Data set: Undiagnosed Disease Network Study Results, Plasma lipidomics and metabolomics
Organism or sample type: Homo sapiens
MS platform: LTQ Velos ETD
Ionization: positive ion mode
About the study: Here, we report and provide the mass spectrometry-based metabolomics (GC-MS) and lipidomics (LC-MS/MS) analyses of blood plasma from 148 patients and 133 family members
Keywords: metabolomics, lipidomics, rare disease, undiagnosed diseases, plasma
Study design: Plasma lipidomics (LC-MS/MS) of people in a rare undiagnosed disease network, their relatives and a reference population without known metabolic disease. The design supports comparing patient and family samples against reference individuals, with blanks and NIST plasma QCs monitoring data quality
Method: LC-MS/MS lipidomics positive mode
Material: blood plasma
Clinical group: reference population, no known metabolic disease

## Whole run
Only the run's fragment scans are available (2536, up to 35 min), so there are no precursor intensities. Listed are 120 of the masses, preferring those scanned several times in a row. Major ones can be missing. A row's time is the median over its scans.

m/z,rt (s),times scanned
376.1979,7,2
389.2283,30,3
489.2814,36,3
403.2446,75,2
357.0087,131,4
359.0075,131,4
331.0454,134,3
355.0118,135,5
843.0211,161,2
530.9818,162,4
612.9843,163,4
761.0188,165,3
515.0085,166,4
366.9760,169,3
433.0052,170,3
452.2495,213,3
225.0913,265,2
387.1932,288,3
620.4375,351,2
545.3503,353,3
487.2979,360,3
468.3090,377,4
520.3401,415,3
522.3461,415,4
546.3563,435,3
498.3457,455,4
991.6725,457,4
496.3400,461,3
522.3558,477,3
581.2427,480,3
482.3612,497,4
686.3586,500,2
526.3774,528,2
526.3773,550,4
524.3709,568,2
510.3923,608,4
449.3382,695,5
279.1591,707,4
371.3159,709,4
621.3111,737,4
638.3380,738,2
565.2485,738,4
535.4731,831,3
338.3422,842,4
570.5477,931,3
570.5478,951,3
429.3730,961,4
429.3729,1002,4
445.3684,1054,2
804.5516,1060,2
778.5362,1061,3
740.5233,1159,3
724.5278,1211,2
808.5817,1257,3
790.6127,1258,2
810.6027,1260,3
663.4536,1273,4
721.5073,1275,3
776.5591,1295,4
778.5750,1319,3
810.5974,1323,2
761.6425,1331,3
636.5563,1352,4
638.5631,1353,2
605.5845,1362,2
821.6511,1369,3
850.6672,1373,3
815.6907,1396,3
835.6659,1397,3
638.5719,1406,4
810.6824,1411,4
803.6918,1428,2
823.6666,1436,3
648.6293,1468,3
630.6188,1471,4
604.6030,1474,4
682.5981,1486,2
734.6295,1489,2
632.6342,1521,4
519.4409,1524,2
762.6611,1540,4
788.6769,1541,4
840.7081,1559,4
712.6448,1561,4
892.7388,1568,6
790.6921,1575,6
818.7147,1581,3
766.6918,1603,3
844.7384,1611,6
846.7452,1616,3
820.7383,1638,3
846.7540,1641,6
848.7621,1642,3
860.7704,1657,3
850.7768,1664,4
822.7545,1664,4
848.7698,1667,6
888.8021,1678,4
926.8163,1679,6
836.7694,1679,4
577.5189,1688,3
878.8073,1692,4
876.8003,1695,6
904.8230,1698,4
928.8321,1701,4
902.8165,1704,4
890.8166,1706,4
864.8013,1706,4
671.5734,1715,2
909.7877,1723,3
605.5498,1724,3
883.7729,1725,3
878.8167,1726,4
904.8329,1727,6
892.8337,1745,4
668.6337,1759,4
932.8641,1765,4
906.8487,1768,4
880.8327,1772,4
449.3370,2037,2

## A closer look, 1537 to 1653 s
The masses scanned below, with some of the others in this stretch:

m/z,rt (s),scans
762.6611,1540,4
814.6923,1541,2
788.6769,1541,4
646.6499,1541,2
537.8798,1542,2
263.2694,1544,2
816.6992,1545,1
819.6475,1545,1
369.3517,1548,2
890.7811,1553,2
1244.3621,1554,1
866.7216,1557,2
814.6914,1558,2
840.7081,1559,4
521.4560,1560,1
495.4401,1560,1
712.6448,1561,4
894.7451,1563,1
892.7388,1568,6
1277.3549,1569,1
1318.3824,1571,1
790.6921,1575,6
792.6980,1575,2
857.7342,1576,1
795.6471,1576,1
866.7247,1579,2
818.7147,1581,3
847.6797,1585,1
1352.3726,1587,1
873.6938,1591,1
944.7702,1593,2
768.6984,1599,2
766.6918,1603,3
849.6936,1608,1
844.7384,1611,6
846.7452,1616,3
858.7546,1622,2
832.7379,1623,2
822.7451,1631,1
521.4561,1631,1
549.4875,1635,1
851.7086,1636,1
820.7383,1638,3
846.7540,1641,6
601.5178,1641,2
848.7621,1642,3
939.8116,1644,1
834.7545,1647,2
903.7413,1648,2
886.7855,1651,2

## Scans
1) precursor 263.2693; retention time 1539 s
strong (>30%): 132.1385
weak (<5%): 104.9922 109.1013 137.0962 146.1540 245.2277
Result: Tentative composition C14H35N2O2+. Estimated probability 0.74.
Annotated peaks:
  132.1385 = C7H18NO+

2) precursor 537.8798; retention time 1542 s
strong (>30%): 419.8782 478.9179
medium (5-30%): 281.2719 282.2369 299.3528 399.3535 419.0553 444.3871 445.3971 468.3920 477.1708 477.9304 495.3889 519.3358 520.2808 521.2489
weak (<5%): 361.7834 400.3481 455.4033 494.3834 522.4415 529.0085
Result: Reads as inorganic or metal-containing ion. This scan alone may not settle the call. Estimated probability 0.78.

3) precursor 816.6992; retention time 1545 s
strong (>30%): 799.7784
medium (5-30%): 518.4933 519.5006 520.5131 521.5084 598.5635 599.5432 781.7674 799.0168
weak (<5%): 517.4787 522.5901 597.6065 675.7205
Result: Tentative composition C51H92NO6+. What was isolated is the M+2 isotope of that ion.

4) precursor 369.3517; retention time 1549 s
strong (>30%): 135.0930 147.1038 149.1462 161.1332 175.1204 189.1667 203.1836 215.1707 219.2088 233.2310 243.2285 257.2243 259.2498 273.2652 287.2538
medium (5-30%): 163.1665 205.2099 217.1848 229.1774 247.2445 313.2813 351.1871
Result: Tentative composition C27H45+. This scan alone may not settle the call. Some main peaks are unassigned, so the spectrum may be mixed.

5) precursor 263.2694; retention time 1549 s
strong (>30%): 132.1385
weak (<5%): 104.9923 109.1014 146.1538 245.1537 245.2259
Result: Tentative composition C14H35N2O2+. Estimated probability 0.74.
Annotated peaks:
  132.1385 = C7H18NO+

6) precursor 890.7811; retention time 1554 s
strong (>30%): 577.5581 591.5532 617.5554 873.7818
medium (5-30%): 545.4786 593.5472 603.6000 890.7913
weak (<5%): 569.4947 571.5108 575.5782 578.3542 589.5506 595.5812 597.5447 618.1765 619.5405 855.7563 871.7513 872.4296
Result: Composition C55H104NO7+; not identified further. Estimated probability 0.97. Class: Glycerolipids. This scan alone may not settle the call.
Annotated peaks:
  890.7913 = precursor
  873.7818 = C55H103NO6+•
  577.5581 = C38H73O3+
  575.5782 = C39H75O2+
  545.4786 = C32H65O6+

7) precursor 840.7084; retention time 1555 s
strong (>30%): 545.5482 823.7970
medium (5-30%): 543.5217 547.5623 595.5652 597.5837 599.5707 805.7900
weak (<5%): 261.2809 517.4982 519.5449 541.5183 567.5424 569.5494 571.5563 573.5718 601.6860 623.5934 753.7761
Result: Tentative composition C53H94NO6+. This scan alone may not settle the call. Some main peaks are unassigned, so the spectrum may be mixed.

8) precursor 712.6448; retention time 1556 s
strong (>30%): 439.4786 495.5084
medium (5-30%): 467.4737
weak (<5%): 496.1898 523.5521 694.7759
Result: Composition C43H86NO6+; not identified further. This scan alone may not settle the call. Some main peaks are unassigned, so the spectrum may be mixed.

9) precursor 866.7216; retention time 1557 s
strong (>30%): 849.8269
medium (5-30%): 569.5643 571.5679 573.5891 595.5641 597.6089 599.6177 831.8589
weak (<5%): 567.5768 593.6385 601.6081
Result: Tentative composition C55H96NO6+. Some main peaks are unassigned, so the spectrum may be mixed.

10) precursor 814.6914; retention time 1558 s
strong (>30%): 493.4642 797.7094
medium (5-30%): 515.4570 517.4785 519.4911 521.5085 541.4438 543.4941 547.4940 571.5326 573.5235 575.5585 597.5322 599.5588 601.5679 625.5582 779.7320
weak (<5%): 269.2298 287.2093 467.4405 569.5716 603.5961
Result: Tentative composition C51H92NO6+. This scan alone may not settle the call.

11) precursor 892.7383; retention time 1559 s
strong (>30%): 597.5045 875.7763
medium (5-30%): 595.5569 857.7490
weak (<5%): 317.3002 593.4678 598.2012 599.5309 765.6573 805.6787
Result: Tentative composition C57H98NO6+. This scan alone may not settle the call. Some main peaks are unassigned, so the spectrum may be mixed.

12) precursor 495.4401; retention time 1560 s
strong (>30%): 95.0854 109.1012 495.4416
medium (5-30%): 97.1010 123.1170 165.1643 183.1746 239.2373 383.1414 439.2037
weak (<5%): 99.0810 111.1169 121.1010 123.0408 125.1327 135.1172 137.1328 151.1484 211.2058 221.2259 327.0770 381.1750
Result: Tentative composition C31H59O4+.
Annotated peaks:
  495.4416 = precursor
  239.2373 = C16H31O+
  183.1746 = C12H23O+
  165.1643 = C12H21+
  151.1484 = C11H19+
  137.1328 = C10H17+
  123.1170 = C9H15+
  111.1169 = C8H15+
  109.1012 = C8H13+
  97.1010 = C7H13+
  95.0854 = C7H11+

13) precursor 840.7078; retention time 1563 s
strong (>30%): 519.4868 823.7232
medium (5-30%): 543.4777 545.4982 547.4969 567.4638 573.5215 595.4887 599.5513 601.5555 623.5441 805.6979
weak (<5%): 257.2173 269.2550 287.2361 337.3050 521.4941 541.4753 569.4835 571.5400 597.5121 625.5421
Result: Tentative composition C53H94NO6+.

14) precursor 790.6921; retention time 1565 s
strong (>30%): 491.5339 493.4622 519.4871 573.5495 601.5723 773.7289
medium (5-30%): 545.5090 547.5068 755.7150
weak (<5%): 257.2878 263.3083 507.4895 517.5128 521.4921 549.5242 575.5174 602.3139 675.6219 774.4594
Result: Composition C49H92NO6+; not identified further. This scan alone may not settle the call.

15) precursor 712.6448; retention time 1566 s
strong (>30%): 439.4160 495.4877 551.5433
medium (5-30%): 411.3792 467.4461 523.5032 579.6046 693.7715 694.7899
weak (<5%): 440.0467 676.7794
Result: Likely formula C43H82O6 ([M+NH4]+, ion C43H86NO6+). Estimated probability 0.89. Class: Glycerolipids.
Annotated peaks:
  467.4461 = C30H59O3+
  439.4160 = C28H55O3+

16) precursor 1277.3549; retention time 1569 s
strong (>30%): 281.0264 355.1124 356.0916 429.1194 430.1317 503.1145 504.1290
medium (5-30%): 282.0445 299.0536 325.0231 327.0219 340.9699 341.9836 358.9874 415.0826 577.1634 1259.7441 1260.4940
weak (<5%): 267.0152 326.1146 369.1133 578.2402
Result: Reads as siloxane background ion. This scan alone may not settle the call. Estimated probability 0.93.

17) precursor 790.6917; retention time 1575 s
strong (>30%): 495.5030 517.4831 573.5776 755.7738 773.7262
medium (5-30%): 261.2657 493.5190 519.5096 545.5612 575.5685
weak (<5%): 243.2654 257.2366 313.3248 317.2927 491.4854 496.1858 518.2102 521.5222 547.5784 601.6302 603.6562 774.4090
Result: Composition C49H92NO6+; not identified further. This scan alone may not settle the call.

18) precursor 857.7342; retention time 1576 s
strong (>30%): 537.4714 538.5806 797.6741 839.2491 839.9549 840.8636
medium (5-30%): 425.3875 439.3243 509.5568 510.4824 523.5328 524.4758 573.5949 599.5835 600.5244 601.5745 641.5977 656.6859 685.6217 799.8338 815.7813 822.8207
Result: Tentative composition C53H97N2O6+. Another ion of the same compound would help confirm this.

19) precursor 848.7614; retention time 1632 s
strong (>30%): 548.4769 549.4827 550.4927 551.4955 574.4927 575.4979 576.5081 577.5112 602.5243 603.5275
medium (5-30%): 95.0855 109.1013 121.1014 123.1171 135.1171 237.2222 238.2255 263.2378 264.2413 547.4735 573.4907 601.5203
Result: Composition C53H100NO6+; not identified further. What was isolated is the M+2 isotope of that ion.

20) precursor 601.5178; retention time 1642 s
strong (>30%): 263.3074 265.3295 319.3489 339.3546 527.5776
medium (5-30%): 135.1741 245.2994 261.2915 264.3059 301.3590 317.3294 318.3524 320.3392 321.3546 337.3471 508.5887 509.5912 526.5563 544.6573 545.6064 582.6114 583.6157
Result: Tentative composition C39H69O4+. This scan alone may not settle the call.

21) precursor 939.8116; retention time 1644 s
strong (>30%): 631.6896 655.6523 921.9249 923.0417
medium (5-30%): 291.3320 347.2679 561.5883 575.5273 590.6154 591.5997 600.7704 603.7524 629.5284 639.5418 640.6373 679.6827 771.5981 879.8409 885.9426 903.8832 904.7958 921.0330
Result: Tentative composition C59H107N2O6+. Another ion of the same compound would help confirm this.

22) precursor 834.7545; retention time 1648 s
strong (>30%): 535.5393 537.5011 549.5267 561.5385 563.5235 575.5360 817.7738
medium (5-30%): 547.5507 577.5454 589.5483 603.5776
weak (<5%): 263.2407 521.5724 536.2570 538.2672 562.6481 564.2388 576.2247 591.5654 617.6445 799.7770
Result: Tentative composition C52H100NO6+. This scan alone may not settle the call.

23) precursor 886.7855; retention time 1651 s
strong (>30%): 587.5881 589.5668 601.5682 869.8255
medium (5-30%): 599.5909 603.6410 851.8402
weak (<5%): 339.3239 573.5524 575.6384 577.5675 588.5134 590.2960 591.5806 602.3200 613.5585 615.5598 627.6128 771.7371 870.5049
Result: Composition C56H104NO6+; not identified further. This scan alone may not settle the call.

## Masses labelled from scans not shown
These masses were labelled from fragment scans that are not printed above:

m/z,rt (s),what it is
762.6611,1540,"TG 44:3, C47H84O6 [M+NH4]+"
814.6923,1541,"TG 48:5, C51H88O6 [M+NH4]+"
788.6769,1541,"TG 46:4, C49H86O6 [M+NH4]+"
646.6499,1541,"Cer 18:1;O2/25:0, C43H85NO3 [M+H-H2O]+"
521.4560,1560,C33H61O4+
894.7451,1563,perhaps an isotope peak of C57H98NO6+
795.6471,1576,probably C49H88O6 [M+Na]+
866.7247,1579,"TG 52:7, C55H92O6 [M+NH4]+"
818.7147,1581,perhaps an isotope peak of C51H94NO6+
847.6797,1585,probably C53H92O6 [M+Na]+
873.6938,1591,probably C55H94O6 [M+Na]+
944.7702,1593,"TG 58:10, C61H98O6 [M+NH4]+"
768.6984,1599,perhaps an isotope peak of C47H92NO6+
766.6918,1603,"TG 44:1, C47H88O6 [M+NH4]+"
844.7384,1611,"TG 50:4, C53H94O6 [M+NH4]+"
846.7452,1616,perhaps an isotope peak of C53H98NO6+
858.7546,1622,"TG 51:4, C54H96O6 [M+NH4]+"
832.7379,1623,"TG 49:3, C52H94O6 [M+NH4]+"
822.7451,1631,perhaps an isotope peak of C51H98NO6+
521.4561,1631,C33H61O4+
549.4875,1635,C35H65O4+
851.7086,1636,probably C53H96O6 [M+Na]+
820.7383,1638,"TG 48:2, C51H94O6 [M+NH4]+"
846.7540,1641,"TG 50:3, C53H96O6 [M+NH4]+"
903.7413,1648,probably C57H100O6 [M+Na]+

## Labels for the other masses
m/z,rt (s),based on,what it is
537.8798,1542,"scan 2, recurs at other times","probably an inorganic or metal-containing ion (perhaps background, or a peak's tail)"
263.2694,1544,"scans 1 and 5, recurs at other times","tentatively C14H35N2O2+ (perhaps background, or a peak's tail)"
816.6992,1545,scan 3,perhaps an isotope peak of C51H92NO6+
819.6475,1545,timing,probably [M+Na]+ of the molecule that gives 814.6923 (TG 48:5)
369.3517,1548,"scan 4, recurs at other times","tentatively C27H45+ (the spectrum may be mixed) (perhaps background, or a peak's tail)"
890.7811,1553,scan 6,probably C55H104NO7+
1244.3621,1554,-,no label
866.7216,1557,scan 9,tentatively C55H96NO6+ (the spectrum may be mixed)
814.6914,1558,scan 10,tentatively C51H92NO6+
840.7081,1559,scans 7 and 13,tentatively C53H94NO6+ (the spectrum may be mixed)
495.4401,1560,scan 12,tentatively C31H59O4+
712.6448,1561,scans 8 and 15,probably C43H82O6 [M+NH4]+
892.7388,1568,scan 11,tentatively C57H98NO6+ (the spectrum may be mixed)
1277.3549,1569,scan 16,probably a siloxane background ion
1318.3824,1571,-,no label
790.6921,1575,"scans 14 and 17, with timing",probably [M+NH4]+ of the molecule that gives 795.6471 (C49H88O6)
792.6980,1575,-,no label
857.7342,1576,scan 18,tentatively C53H97N2O6+
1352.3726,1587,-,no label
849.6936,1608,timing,probably [M+Na]+ of the molecule that gives 844.7384 (TG 50:4)
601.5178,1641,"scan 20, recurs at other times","tentatively C39H69O4+ (perhaps background, or a peak's tail)"
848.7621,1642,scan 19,perhaps an isotope peak of C53H100NO6+
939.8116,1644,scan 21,tentatively C59H107N2O6+
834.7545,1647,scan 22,tentatively C52H100NO6+
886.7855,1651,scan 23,probably C56H104NO6+

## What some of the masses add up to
- At 1541 s, 2 masses probably come from one molecule, TG 48:5 (C51H88O6): 814.6923 [M+NH4]+ and 819.6475 [M+Na]+.
- At 1576 s, 2 masses probably come from one molecule, C49H88O6: 795.6471 [M+Na]+ and 790.6921 [M+NH4]+.
- At 1611 s, 2 masses probably come from one molecule, TG 50:4 (C53H94O6): 844.7384 [M+NH4]+ and 849.6936 [M+Na]+.